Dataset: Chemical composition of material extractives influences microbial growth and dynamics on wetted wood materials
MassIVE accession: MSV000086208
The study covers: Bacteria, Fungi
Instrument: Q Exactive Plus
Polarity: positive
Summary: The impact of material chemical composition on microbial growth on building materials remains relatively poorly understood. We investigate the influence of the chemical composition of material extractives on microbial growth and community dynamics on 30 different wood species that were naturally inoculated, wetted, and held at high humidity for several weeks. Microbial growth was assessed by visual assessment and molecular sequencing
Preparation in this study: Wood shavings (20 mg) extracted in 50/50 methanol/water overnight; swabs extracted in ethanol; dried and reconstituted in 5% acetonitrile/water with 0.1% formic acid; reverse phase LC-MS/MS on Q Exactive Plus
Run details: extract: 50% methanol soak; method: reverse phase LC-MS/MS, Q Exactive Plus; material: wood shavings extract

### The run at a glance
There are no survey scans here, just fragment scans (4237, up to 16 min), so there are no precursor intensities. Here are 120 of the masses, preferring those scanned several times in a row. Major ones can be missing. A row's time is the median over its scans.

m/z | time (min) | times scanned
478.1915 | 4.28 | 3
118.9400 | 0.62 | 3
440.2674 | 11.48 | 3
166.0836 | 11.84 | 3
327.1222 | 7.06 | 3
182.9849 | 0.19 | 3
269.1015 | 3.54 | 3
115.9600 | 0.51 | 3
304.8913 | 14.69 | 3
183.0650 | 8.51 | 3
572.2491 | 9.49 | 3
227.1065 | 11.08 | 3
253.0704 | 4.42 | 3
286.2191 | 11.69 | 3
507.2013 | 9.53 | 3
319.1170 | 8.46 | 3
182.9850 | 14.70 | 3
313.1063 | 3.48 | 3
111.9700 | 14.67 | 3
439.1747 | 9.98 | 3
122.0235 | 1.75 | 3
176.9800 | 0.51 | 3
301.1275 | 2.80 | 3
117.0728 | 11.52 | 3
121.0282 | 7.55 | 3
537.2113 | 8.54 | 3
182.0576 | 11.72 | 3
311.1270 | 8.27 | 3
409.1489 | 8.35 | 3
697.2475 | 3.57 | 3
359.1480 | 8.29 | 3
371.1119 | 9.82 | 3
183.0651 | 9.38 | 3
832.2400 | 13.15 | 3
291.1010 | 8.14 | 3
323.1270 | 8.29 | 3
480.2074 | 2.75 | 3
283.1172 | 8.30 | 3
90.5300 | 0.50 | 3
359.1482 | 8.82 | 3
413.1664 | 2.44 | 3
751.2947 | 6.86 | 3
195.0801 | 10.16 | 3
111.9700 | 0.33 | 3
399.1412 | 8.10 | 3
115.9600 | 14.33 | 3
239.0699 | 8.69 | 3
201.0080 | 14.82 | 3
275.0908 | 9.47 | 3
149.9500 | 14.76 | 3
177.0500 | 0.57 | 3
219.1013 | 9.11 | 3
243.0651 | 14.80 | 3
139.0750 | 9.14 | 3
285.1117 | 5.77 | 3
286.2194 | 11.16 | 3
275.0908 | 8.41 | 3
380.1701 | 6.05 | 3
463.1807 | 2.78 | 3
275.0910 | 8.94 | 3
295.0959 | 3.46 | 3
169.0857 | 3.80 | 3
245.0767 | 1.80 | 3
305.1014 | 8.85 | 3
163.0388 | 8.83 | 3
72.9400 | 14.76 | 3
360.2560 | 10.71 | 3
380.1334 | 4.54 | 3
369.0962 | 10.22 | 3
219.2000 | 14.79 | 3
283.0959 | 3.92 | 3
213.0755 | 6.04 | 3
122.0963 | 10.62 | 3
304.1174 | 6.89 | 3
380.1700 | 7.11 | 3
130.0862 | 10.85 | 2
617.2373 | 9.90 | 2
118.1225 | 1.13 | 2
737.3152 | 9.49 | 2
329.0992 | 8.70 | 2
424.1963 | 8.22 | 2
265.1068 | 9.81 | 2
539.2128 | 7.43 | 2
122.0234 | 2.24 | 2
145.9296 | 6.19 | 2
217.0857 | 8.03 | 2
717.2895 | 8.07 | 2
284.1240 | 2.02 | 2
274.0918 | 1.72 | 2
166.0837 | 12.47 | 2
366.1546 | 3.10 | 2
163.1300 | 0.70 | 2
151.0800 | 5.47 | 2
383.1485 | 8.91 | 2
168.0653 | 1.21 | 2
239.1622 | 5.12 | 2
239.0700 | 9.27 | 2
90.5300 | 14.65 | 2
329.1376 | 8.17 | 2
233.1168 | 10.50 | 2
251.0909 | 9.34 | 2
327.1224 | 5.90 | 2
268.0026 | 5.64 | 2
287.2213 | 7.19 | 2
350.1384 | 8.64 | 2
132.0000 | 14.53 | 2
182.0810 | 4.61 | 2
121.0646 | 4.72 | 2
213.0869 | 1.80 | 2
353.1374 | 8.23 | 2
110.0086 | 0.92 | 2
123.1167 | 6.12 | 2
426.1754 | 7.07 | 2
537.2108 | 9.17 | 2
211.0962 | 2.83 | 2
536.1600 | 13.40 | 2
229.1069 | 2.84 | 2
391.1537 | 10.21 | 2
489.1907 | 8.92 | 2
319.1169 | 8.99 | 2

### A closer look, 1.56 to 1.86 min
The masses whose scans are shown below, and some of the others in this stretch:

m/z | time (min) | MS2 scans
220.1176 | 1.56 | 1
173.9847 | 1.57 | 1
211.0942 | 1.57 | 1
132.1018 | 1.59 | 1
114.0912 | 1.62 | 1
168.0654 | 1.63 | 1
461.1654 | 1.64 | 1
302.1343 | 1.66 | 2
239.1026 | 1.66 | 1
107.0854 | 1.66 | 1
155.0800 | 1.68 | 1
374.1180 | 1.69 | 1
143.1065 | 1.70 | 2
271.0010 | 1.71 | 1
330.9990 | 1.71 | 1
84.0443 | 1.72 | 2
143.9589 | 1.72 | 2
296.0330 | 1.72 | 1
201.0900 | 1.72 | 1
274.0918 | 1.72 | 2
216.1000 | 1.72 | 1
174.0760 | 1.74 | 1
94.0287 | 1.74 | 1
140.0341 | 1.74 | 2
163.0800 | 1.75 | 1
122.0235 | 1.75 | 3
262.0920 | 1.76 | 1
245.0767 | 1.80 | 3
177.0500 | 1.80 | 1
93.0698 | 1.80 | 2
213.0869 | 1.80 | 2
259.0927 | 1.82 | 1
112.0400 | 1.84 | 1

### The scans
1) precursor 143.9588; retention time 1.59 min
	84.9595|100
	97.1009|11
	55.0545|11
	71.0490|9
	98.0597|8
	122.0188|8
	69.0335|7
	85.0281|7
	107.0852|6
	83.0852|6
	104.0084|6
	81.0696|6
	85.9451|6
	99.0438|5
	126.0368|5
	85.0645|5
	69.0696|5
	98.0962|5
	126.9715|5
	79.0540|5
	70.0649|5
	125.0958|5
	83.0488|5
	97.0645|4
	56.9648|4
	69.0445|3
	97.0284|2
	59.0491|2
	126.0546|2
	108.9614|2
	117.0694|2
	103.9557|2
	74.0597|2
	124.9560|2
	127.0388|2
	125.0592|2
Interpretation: No annotation.

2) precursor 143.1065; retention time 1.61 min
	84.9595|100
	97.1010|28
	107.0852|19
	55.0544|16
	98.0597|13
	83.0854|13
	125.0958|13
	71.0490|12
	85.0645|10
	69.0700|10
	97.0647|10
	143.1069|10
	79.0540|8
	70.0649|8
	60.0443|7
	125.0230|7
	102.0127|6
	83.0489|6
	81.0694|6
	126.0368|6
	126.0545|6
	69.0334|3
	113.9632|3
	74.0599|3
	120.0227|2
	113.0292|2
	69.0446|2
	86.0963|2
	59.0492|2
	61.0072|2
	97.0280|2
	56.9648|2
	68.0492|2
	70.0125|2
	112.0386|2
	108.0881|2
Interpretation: Ion C8H15O2+, likely [M+H]+ of C8H14O2; structure open.
Assigned peaks:
143.1069 = C8H15O2+ precursor
125.0958 = C8H13O+ (loss of H2O)
107.0852 = C8H11+ (loss of 2 H2O)
97.1010 = C7H13+ (loss of CH2O2)
97.0647 = C6H9O+ (loss of C2H6O)
85.0645 = C5H9O+ (loss of C3H6O)
83.0854 = C6H11+ (loss of C2H4O2)
83.0489 = C5H7O+ (loss of C3H8O)
81.0694 = C6H9+ (loss of C2H6O2)
79.0540 = C6H7+
71.0490 = C4H7O+ (loss of C4H8O)
69.0700 = C5H9+ (loss of C3H6O2)
55.0544 = C4H7+ (loss of C4H8O2)

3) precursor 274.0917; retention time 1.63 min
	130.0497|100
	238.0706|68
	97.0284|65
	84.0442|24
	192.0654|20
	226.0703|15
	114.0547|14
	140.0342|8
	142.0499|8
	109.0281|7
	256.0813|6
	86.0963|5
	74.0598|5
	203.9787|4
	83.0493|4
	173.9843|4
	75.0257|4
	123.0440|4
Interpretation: Ion formula C11H16NO7+; adduct and structure open.
Candidates for C11H17NO8 [M+H-H2O]+, with the chance of each:
N-Fructosyl pyroglutamate, O=C(O)C1CCC(=O)N1CC1(O)OC(CO)C(O)C1O, p=0.12
O=C(O)C1CCC(=O)N1CC1(O)OCC(O)C(O)C1O, p=0.07
O=C(CN1C(=O)CCC1C(=O)O)C(O)C(O)C(O)CO, p=0.04
none of these, p=0.77
Assigned peaks:
256.0813 = C11H14NO6+ (loss of H2O)
238.0706 = C11H12NO5+ (loss of 2 H2O)
226.0703 = C10H12NO5+ (loss of CH4O2)
192.0654 = C10H10NO3+
142.0499 = C6H8NO3+ (loss of C5H8O4)
140.0342 = C6H6NO3+ (loss of C5H10O4)
130.0497 = C5H8NO3+ (loss of C6H8O4)
114.0547 = C5H8NO2+ (loss of C6H8O5)
109.0281 = C6H5O2+ (loss of C5H11NO5)
97.0284 = C5H5O2+ (loss of C6H11NO5)
86.0963 = C5H12N+ (loss of C6H4O7)
84.0442 = C4H6NO+ (loss of C7H10O6)
83.0493 = C5H7O+ (loss of C6H9NO6)
74.0598 = C3H8NO+

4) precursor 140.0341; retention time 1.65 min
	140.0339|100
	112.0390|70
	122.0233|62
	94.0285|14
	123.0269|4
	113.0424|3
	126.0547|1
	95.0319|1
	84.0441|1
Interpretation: Ion formula C6H6NO3+; adduct and structure open.
Assigned peaks:
140.0339 = C6H6NO3+ precursor
122.0233 = C6H4NO2+ (loss of H2O)
112.0390 = C5H6NO2+ (loss of CO)
94.0285 = C5H4NO+ (loss of CH2O2)

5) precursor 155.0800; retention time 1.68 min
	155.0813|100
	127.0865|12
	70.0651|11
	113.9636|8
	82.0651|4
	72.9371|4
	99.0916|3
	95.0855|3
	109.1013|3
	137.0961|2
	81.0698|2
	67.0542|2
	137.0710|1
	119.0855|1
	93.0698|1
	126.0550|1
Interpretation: [M+H]+ of C7H10N2O2; probably Cyclo-prolylglycine, O=C1NCC(=O)N2CCCC12 or a near isomer.
Assigned peaks:
155.0813 = C7H11N2O2+ precursor
137.0710 = C7H9N2O+ (loss of H2O)
127.0865 = C6H11N2O+ (loss of CO)
126.0550 = C6H8NO2+ (loss of CH3N)
99.0916 = C5H11N2+ (loss of C2O2)
82.0651 = C5H8N+ (loss of C2H3NO2)
81.0698 = C6H9+ (loss of CH2N2O2)
70.0651 = C4H8N+ (loss of C3H3NO2)
67.0542 = C5H7+ (loss of C2H4N2O2)

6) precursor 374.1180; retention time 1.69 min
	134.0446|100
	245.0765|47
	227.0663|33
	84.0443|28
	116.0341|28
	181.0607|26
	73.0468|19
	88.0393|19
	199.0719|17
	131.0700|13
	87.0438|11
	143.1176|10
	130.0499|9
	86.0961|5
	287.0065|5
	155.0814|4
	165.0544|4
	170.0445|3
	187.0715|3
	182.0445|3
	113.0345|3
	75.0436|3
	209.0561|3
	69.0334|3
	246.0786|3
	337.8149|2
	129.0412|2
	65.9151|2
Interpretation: Losses from the precursor: C5H7NO3 to 245.0765. Low-mass fragments fit 130.0499 C5H8NO3+, 116.0341 C4H6NO3+, 88.0393 C3H6NO2+, 87.0438 C4H7O2+, 86.0961 C5H12N+, 84.0443 C4H6NO+. Tentative formulas, best first: C14H20N3O9+ 0.11.

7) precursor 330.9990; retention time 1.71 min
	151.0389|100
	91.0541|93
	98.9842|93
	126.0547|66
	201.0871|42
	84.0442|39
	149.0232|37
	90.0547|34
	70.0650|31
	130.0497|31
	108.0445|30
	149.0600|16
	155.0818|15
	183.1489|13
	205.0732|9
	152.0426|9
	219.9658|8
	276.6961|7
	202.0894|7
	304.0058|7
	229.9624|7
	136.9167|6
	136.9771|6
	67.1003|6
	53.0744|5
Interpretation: Low-mass fragments fit 130.0497 C5H8NO3+, 91.0541 C7H7+, 90.0547 C3H8NO2+, 84.0442 C4H6NO+, 70.0650 C4H8N+.

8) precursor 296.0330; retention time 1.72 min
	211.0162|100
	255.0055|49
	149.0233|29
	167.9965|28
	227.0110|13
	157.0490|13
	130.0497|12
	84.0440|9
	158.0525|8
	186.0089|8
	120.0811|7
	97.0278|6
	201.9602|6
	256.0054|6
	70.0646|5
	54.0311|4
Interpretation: Tentative formulas, best first: C11H10N3O5S+ 0.75. If right, neutral C11H9N3O5S, [M+H]+. Under C11H10N3O5S+: peaks explained: 255.0055 C9H7N2O5S+, 227.0110 C8H7N2O4S+, 211.0162 C8H7N2O3S+, 167.9965 C3H6NO5S+, 149.0233 C8H5O3+, 120.0811 C8H10N+, 97.0278 C5H5O2+, 84.0440 C4H6NO+.

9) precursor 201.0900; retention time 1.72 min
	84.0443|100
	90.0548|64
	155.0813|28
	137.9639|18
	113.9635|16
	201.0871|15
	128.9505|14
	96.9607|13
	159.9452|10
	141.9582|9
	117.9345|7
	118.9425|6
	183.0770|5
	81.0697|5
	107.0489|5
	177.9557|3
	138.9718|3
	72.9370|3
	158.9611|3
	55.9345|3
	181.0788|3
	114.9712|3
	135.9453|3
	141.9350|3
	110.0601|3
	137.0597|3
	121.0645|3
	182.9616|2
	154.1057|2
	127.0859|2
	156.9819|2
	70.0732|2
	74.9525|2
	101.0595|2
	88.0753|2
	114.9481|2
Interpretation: Best ion formula, uncertain: C11H14NaO2+. This ion alone may not settle the call. Some main peaks are unassigned, so the spectrum may be mixed.

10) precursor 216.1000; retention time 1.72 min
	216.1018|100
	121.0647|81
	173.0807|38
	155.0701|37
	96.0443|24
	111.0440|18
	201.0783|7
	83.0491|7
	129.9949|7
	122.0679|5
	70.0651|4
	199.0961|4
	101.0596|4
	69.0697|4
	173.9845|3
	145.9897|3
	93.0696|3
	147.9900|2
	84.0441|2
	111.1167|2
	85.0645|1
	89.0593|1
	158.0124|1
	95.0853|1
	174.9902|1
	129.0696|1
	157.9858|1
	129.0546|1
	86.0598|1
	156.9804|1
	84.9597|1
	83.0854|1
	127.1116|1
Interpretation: Best ion formula, uncertain: C13H14NO2+.
Assigned peaks:
216.1018 = C13H14NO2+ precursor
121.0647 = C8H9O+ (loss of C5H5NO)
111.0440 = C6H7O2+ (loss of C7H7N)
101.0596 = C5H9O2+ (loss of C8H5N)
96.0443 = C5H6NO+ (loss of C8H8O)
83.0491 = C5H7O+ (loss of C8H7NO)
70.0651 = C4H8N+ (loss of C9H6O2)
69.0697 = C5H9+ (loss of C8H5NO2)

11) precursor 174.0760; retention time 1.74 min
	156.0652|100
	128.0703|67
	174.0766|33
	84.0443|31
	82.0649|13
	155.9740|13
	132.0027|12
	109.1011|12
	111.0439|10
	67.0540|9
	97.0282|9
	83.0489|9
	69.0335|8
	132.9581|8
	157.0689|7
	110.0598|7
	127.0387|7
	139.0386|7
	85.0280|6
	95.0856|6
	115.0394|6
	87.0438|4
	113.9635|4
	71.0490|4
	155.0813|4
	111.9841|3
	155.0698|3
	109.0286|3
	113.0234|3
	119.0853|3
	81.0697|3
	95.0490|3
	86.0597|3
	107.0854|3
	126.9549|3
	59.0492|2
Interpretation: Ion C7H12NO4+, likely [M+H]+ of C7H11NO4; structure open.
Assigned peaks:
174.0766 = C7H12NO4+ precursor
156.0652 = C7H10NO3+ (loss of H2O)
139.0386 = C7H7O3+ (loss of H2O + NH3)
128.0703 = C6H10NO2+ (loss of CH2O2)
127.0387 = C6H7O3+ (loss of CH5NO)
115.0394 = C5H7O3+ (loss of C2H5NO)
111.0439 = C6H7O2+ (loss of CH5NO2)
110.0598 = C6H8NO+ (loss of CH2O2 + H2O)
97.0282 = C5H5O2+ (loss of C2H7NO2)
85.0280 = C4H5O2+ (loss of C3H7NO2)
84.0443 = C4H6NO+ (loss of C3H6O3)
83.0489 = C5H7O+ (loss of C2H5NO3)
82.0649 = C5H8N+ (loss of C2H4O4)
69.0335 = C4H5O+ (loss of C3H7NO3)
67.0540 = C5H7+ (loss of C2H5NO4)

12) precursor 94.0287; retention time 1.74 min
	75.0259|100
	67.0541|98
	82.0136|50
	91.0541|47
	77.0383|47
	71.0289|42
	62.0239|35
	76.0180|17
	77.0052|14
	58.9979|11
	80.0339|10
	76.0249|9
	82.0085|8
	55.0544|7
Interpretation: Best ion formula, uncertain: C5H4NO+. This ion alone may not settle the call.

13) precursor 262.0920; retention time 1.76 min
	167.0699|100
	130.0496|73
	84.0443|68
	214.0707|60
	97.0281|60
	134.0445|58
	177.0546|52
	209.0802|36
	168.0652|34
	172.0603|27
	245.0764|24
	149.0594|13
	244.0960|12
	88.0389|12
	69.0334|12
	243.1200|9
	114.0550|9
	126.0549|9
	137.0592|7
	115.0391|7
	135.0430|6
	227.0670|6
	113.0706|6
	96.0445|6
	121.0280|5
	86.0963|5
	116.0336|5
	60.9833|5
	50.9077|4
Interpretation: Best ion formula, uncertain: C10H16NO7+.
Assigned peaks:
214.0707 = C9H12NO5+ (loss of CH4O2)
172.0603 = C7H10NO4+ (loss of C3H6O3)
168.0652 = C8H10NO3+ (loss of C2H6O4)
167.0699 = C9H11O3+ (loss of CH5NO4)
149.0594 = C9H9O2+
137.0592 = C8H9O2+ (loss of C2H7NO5)
135.0430 = C8H7O2+
134.0445 = C4H8NO4+ (loss of C6H8O3)
130.0496 = C5H8NO3+ (loss of C5H8O4)
126.0549 = C6H8NO2+ (loss of C4H8O5)
121.0280 = C7H5O2+
116.0336 = C4H6NO3+ (loss of C6H10O4)
115.0391 = C5H7O3+ (loss of C5H9NO4)
114.0550 = C5H8NO2+ (loss of C5H8O5)
97.0281 = C5H5O2+ (loss of C5H11NO5)
96.0445 = C5H6NO+ (loss of C5H10O6)
88.0389 = C3H6NO2+ (loss of C7H10O5)
86.0963 = C5H12N+ (loss of C5H4O7)
84.0443 = C4H6NO+ (loss of C6H10O6)
69.0334 = C4H5O+ (loss of C6H11NO6)

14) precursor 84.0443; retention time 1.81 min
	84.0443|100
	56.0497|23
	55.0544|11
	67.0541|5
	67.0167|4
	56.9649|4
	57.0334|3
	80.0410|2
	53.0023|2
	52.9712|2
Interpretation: Ion formula C4H6NO+; adduct and structure open. Possibly formed in the source.
Assigned peaks:
84.0443 = C4H6NO+ precursor
67.0167 = C4H3O+ (loss of NH3)
57.0334 = C3H5O+ (loss of HCN)
56.0497 = C3H6N+ (loss of CO)
53.0023 = C3HO+ (loss of CH5N)

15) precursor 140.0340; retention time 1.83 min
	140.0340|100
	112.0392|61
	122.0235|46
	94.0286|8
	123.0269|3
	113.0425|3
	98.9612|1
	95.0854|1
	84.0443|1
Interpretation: Ion formula C6H6NO3+; adduct and structure open.
Assigned peaks:
140.0340 = C6H6NO3+ precursor
122.0235 = C6H4NO2+ (loss of H2O)
112.0392 = C5H6NO2+ (loss of CO)
94.0286 = C5H4NO+ (loss of CH2O2)

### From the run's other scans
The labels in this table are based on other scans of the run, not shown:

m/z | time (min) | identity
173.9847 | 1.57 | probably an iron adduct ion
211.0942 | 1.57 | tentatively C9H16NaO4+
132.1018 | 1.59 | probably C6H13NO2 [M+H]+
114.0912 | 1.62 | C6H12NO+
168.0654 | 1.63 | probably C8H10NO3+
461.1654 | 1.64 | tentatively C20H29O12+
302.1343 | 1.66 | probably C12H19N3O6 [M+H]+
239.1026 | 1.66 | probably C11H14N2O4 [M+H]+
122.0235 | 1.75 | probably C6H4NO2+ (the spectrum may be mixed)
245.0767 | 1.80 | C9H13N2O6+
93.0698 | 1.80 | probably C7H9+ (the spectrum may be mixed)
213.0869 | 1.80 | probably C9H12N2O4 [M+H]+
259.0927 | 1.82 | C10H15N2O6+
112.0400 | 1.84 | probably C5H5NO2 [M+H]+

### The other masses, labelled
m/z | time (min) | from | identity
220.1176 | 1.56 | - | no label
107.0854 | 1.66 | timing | probably [M+H-2H2O]+ of the molecule that gives 143.1065 (C8H14O2)
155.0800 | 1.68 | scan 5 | likely Cyclo-prolylglycine or an isomer, C7H10N2O2 [M+H]+
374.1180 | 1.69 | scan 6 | no label
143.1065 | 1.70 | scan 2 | probably C8H14O2 [M+H]+
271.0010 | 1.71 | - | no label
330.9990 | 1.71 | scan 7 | no label
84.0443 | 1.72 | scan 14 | C4H6NO+
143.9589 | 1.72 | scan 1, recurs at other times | no label (perhaps background, or a peak's tail)
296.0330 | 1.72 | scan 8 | no label
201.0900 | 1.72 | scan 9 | tentatively C11H14NaO2+ (the spectrum may be mixed)
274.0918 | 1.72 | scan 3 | C11H16NO7+
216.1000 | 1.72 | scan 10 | tentatively C13H14NO2+
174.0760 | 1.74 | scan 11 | probably C7H11NO4 [M+H]+
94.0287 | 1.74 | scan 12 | tentatively C5H4NO+
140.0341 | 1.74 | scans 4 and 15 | C6H6NO3+
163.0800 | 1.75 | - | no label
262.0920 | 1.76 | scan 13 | tentatively C10H16NO7+
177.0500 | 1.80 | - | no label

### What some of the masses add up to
- At 1.70 min, 2 masses probably come from one molecule, C8H14O2: 143.1065 [M+H]+ and 107.0854 [M+H-2H2O]+.